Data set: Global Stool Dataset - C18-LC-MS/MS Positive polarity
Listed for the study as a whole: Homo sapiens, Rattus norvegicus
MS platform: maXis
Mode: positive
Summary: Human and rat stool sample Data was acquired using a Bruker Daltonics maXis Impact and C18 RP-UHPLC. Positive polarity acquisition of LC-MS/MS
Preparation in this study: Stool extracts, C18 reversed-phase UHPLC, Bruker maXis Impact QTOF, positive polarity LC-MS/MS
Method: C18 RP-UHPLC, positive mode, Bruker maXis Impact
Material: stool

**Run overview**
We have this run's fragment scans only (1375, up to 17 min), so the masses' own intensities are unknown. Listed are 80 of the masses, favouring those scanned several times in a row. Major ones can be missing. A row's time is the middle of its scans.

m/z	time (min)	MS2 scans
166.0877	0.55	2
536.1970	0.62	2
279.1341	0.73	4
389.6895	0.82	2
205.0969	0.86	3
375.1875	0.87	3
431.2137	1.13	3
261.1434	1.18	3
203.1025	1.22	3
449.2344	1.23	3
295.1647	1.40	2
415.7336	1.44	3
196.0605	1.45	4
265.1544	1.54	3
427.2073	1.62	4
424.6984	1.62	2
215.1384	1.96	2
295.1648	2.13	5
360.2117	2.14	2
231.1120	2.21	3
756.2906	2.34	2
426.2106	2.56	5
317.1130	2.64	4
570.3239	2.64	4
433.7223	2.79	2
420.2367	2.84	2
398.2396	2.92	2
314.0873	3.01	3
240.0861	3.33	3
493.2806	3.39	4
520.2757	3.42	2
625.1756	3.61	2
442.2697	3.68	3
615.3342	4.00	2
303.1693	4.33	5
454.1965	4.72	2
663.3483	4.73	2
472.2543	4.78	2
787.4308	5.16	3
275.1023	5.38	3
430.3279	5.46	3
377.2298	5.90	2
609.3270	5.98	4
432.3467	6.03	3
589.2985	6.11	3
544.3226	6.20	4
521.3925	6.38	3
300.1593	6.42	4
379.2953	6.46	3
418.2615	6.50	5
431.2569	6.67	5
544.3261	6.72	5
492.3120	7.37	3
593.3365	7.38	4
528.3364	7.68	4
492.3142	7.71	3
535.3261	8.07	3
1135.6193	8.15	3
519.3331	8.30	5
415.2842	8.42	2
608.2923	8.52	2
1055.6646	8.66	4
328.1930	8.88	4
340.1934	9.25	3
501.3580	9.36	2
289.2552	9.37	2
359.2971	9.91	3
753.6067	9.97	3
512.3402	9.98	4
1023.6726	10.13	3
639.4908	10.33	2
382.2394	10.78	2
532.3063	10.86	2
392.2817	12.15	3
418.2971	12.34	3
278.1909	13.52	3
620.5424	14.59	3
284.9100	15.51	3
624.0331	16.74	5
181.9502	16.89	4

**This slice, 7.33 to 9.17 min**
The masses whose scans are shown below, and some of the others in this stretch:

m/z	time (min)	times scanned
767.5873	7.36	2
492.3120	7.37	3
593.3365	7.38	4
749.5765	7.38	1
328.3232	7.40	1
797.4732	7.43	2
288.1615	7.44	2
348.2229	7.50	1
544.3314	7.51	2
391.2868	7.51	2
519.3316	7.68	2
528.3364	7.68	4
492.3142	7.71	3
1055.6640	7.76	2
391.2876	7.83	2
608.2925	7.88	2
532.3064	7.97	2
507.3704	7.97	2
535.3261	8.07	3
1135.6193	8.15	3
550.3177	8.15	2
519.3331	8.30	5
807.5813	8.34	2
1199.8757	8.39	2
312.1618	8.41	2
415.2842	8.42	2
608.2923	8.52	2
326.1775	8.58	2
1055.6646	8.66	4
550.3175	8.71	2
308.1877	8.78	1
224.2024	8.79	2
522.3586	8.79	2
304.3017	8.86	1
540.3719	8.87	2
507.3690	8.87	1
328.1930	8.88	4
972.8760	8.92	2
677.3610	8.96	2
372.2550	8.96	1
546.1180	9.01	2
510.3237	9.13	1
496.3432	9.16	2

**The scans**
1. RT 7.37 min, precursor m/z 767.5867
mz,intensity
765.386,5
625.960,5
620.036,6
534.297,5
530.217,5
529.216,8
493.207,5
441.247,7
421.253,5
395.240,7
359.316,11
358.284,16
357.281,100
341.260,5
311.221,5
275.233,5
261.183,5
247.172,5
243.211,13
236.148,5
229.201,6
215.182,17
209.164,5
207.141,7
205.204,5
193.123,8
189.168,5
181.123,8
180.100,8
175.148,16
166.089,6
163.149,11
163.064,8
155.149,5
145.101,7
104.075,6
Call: Assigned product ions: 357.281 C24H37O2+, 215.182 C16H23+, 175.148 C13H19+. [M+H]+ of C48H78O7; a weak lead is CC(CCC(=O)OC1CCC2(C)C(CCC3C2CC(O)C2(C)C(C(C)CCC(=O)O)CCC32)C1)C1CCC2C3CCC4CC(O)CCC4(C)C3CC(O)C12C or something close to it. Confidence 0.50. Likely class: Steroids and steroid derivatives.

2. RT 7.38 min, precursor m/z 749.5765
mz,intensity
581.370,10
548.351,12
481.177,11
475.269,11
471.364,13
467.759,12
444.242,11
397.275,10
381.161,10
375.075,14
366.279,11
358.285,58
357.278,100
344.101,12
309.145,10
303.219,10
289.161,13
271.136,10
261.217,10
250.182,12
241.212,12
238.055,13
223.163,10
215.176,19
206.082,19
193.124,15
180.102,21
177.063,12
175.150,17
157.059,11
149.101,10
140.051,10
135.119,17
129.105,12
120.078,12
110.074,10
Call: Best ion formula, uncertain: C48H77O6+. This scan alone may not settle the call. Confidence 0.78.

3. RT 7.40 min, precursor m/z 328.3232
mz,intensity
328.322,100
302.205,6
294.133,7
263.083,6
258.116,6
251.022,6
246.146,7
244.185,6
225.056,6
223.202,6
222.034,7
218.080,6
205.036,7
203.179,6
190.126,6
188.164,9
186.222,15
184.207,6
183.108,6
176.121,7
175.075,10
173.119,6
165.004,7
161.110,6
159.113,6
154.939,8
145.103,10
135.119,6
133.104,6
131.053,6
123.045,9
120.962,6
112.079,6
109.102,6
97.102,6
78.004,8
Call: Composition C20H42NO2+; not identified further. This scan alone may not settle the call.

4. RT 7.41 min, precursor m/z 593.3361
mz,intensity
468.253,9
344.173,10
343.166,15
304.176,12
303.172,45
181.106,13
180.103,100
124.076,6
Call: Assigned ions: 303.172 C17H23N2O3+, 180.103 C10H14NO2+, 124.076 C7H10NO+. Tentatively Urobilinogen, CCC1=C(C)C(Cc2[nH]c(Cc3[nH]c(CC4NC(=O)C(C)=C4CC)c(C)c3CCC(=O)O)c(CCC(=O)O)c2C)NC1=O (C33H44N4O6, [M+H]+). Confidence 0.64. Likely class: Tetrapyrroles and derivatives.
Possible structures for C33H44N4O6 [M+H]+ (probability): Urobilinogen, CCC1=C(C)C(Cc2[nH]c(Cc3[nH]c(CC4NC(=O)C(C)=C4CC)c(C)c3CCC(=O)O)c(CCC(=O)O)c2C)NC1=O, p=64% | CCC1=C(C)C(Cc2[nH]c(Cc3[nH]c(CC4NC(=O)C(CC)=C4C)c(C)c3CCC(=O)O)c(CCC(=O)O)c2C)NC1=O, p=6% | other, p=30%

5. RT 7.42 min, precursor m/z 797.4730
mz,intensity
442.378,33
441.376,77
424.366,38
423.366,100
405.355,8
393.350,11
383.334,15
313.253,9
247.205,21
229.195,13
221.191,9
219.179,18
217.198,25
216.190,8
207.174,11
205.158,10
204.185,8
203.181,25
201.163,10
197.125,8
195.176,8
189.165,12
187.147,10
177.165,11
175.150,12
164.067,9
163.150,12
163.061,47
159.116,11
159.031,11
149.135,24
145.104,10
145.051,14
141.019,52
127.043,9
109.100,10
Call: Fragments: 441.376 C30H49O2+, 423.366 C30H47O+, 217.198 C16H25+, 203.181 C15H23+, 163.061 C6H11O5+, 141.019 C6H5O4+. [M+H]+ of C42H68O14; a weak lead is Soyasaponin III, CC1(C)CC(O)C2(C)CCC3(C)C(=CCC4C5(C)CCC(OC6OC(C(=O)O)C(O)C(O)C6OC6OC(CO)C(O)C(O)C6O)C(C)(CO)C5CCC43C)C2C1 or something close to it. Confidence 0.51.
Possible structures for C42H68O14 [M+H]+ (probability): Soyasaponin III, CC1(C)CC(O)C2(C)CCC3(C)C(=CCC4C5(C)CCC(OC6OC(C(=O)O)C(O)C(O)C6OC6OC(CO)C(O)C(O)C6O)C(C)(CO)C5CCC43C)C2C1, p=25% | CC1(C)CCC2(CO)C(O)CC3(C)C(=CCC4C5(C)CCC(OC6OC(C(=O)O)C(O)C(OC7OC(CO)C(O)C(O)C7O)C6O)C(C)(C)C5CCC43C)C2C1, p=4% | other, p=71%

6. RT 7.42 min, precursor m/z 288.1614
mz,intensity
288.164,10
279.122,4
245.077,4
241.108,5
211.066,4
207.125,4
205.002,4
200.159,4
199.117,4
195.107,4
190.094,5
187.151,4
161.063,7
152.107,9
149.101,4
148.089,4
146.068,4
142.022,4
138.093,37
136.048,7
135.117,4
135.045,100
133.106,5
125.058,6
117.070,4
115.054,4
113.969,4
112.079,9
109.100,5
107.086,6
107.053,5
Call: Peaks explained: 152.107 C9H14NO+, 138.093 C8H12NO+, 135.045 C8H7O2+. Tentatively Piperanine, O=C(C=CCCc1ccc2c(c1)OCO2)N1CCCCC1 (C17H21NO3, [M+H]+). Confidence 0.58.
Possible structures for C17H21NO3 [M+H]+ (probability): Piperanine, O=C(C=CCCc1ccc2c(c1)OCO2)N1CCCCC1, p=58% | other, p=42%

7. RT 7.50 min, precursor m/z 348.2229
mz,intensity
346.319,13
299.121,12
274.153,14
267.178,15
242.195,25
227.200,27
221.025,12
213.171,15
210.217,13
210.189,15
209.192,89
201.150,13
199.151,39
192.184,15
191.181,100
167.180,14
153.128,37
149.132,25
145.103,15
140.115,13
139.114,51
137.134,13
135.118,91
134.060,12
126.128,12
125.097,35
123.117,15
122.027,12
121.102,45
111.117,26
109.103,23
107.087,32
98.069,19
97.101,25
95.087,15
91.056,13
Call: Assigned product ions: 209.192 C14H25O+, 191.181 C14H23+, 139.114 C9H15O+, 135.118 C10H15+. Best ion formula, uncertain: C17H34NO4S+. Confidence 0.80.

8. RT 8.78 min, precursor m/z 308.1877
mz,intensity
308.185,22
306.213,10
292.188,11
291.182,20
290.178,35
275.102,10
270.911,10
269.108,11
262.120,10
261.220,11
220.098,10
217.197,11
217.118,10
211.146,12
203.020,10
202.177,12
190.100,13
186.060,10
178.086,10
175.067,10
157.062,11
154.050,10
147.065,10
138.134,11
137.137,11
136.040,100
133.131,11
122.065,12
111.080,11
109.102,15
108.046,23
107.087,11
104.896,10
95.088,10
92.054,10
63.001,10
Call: Fragment formulas: 290.178 C17H24NO3+, 211.146 C16H19+, 136.040 C7H6NO2+, 111.080 C7H11O+, 109.102 C8H13+, 108.046 C6H6NO+. Best ion formula, uncertain: C17H26NO4+. Confidence 0.80.
Possible structures for C17H25NO4 [M+H]+ (probability): 5-(decanoylamino)-2-hydroxybenzoic acid, CCCCCCCCCC(=O)Nc1ccc(O)c(C(=O)O)c1, p=7% | 4-(decanoylamino)-2-hydroxybenzoic acid, CCCCCCCCCC(=O)Nc1ccc(C(=O)O)c(O)c1, p=6% | other, p=87%

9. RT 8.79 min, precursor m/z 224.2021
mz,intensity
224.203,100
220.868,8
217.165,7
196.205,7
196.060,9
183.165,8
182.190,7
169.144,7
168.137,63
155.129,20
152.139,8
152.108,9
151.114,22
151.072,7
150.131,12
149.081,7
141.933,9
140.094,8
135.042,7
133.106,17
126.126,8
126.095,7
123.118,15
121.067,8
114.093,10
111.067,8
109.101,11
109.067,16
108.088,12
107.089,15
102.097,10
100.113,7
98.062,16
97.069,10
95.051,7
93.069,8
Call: Fragment formulas: 168.137 C10H18NO+, 98.062 C5H8NO+. Composition C14H26NO+; not identified further.

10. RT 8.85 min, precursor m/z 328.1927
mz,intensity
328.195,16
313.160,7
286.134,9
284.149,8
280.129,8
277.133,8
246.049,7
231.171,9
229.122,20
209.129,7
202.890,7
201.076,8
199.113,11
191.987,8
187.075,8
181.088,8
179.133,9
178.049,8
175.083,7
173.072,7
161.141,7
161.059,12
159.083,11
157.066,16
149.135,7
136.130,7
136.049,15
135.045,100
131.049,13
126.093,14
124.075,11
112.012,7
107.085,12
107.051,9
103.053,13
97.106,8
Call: Assigned ions: 229.122 C15H17O2+, 135.045 C8H7O2+. Best ion formula, uncertain: C20H26NO3+. Confidence 0.90. Likely class: Benzodioxoles.

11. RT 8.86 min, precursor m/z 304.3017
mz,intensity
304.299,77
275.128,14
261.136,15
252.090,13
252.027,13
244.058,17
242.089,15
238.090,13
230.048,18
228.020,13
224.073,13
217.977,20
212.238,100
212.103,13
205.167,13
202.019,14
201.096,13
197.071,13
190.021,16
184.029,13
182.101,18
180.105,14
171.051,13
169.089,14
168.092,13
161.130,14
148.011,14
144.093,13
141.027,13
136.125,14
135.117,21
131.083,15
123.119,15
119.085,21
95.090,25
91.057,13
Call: Fragment formulas: 212.238 C14H30N+, 119.085 C9H11+. Best ion formula, uncertain: C21H38N+. Some main peaks are unassigned, so the spectrum may be mixed.

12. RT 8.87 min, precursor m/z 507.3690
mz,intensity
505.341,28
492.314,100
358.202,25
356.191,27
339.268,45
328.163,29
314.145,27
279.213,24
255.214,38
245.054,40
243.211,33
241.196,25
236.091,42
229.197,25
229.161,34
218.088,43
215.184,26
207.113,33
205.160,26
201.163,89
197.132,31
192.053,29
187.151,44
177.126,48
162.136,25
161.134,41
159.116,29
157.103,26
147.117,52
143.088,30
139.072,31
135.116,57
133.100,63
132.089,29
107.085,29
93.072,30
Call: Peaks explained: 201.163 C15H21+, 135.116 C10H15+, 133.100 C10H13+. Best ion formula, uncertain: C30H51O6+. Confidence 0.54.

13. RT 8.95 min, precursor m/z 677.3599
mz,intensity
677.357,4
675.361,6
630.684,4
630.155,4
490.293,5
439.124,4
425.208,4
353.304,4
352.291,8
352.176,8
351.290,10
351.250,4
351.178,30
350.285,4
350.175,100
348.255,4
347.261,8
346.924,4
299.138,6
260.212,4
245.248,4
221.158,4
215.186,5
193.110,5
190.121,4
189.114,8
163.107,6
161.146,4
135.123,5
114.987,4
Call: Tentatively Retrofractamide A, CC(C)CNC(=O)C=CC=CCCC=Cc1ccc2c(c1)OCO2 (C20H25NO3, [2M+Na]+). Confidence 0.67. Likely class: Benzodioxoles. This ion alone may not settle the call.

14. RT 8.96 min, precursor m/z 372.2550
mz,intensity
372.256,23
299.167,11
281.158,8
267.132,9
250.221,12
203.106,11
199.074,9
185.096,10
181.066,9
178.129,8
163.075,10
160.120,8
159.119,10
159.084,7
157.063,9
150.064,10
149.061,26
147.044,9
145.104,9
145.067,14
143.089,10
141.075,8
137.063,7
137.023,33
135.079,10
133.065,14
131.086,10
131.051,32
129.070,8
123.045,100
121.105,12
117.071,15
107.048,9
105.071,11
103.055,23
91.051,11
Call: Fragments: 137.023 C7H5O3+, 131.051 C9H7O+, 123.045 C7H7O2+. Best ion formula, uncertain: C23H34NO3+. Confidence 0.80.

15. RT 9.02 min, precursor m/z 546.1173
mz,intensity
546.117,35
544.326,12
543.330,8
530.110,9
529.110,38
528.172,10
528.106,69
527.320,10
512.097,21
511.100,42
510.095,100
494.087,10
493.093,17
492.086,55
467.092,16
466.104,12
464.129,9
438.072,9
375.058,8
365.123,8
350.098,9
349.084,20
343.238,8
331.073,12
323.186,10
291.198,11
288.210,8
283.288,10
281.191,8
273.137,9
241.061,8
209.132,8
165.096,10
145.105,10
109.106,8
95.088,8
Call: Assigned product ions: 528.106 C27H18N3O9+, 510.095 C27H16N3O8+, 493.093 C24H17N2O10+, 492.086 C27H14N3O7+, 467.092 C26H15N2O7+, 466.104 C26H16N3O6+. Ion C27H20N3O10+, likely [M+H]+ of C27H19N3O10; structure open. Confidence 0.82.

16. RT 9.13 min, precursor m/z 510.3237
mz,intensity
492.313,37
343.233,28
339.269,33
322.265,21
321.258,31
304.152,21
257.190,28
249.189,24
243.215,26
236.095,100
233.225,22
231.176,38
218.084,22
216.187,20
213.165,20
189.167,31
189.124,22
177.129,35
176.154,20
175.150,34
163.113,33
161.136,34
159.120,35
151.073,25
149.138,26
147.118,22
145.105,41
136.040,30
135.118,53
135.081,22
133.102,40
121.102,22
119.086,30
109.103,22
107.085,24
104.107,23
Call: Neutral losses: H2O to 492.313. Small ions: 147.118 C11H15+, 135.118 C10H15+, 121.102 C9H13+, 104.107 C5H14NO+.

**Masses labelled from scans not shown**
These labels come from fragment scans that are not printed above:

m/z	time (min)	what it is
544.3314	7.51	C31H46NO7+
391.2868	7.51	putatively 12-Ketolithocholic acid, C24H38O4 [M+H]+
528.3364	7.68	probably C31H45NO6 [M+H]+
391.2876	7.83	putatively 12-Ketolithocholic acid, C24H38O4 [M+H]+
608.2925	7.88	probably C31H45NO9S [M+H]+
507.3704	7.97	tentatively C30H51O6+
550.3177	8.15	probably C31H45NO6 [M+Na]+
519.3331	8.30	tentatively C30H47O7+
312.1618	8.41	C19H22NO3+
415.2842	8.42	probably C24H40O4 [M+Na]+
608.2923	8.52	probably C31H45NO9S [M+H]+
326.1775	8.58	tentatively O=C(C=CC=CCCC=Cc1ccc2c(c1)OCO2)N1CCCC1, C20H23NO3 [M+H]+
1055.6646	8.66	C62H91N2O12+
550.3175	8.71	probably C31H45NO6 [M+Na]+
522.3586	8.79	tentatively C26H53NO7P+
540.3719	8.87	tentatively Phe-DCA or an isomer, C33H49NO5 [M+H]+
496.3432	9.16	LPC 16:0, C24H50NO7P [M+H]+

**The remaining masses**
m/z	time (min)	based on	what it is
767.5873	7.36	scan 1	tentatively CC(CCC(=O)OC1CCC2(C)C(CCC3C2CC(O)C2(C)C(C(C)CCC(=O)O)CCC32)C1)C1CCC2C3CCC4CC(O)CCC4(C)C3CC(O)C12C or an isomer, C48H78O7 [M+H]+
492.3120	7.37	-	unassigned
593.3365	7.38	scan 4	tentatively Urobilinogen, C33H44N4O6 [M+H]+
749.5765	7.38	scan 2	tentatively C48H77O6+
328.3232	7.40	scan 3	probably C20H42NO2+
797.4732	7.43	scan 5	tentatively Soyasaponin III or an isomer, C42H68O14 [M+H]+
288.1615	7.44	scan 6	tentatively Piperanine, C17H21NO3 [M+H]+
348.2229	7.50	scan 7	tentatively C17H34NO4S+
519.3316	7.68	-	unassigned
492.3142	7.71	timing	probably [M+H-2H2O]+ of the molecule that gives 528.3364 (C31H45NO6)
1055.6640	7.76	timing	probably [2M+H]+ of the molecule that gives 528.3364 (C31H45NO6)
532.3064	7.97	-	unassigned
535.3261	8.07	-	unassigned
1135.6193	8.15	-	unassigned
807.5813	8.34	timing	probably [2M+Na]+ of the molecule that gives 415.2842 (C24H40O4)
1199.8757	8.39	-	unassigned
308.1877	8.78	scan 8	tentatively C17H26NO4+
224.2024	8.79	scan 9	probably C14H26NO+
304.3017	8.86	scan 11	tentatively C21H38N+ (the spectrum may be mixed)
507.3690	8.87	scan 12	tentatively C30H51O6+
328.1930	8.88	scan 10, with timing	probably [M+H]+ of the molecule that gives 677.3610 (tentatively Retrofractamide A)
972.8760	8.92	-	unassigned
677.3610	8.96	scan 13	tentatively Retrofractamide A, C20H25NO3 [2M+Na]+
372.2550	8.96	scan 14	tentatively C23H34NO3+
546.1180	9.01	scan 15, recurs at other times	probably C27H19N3O10 [M+H]+ (perhaps background, or a peak's tail)
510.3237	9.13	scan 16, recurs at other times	unassigned (perhaps background, or a peak's tail)

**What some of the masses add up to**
- At 7.68 min, 3 masses probably come from one molecule, C31H45NO6: 528.3364 [M+H]+, 492.3142 [M+H-2H2O]+ and 1055.6640 [2M+H]+.
- At 8.42 min, 2 masses probably come from one molecule, C24H40O4: 415.2842 [M+Na]+ and 807.5813 [2M+Na]+.
- At 8.96 min, 2 masses probably come from one molecule, tentatively Retrofractamide A (C20H25NO3): 677.3610 [2M+Na]+ and 328.1930 [M+H]+.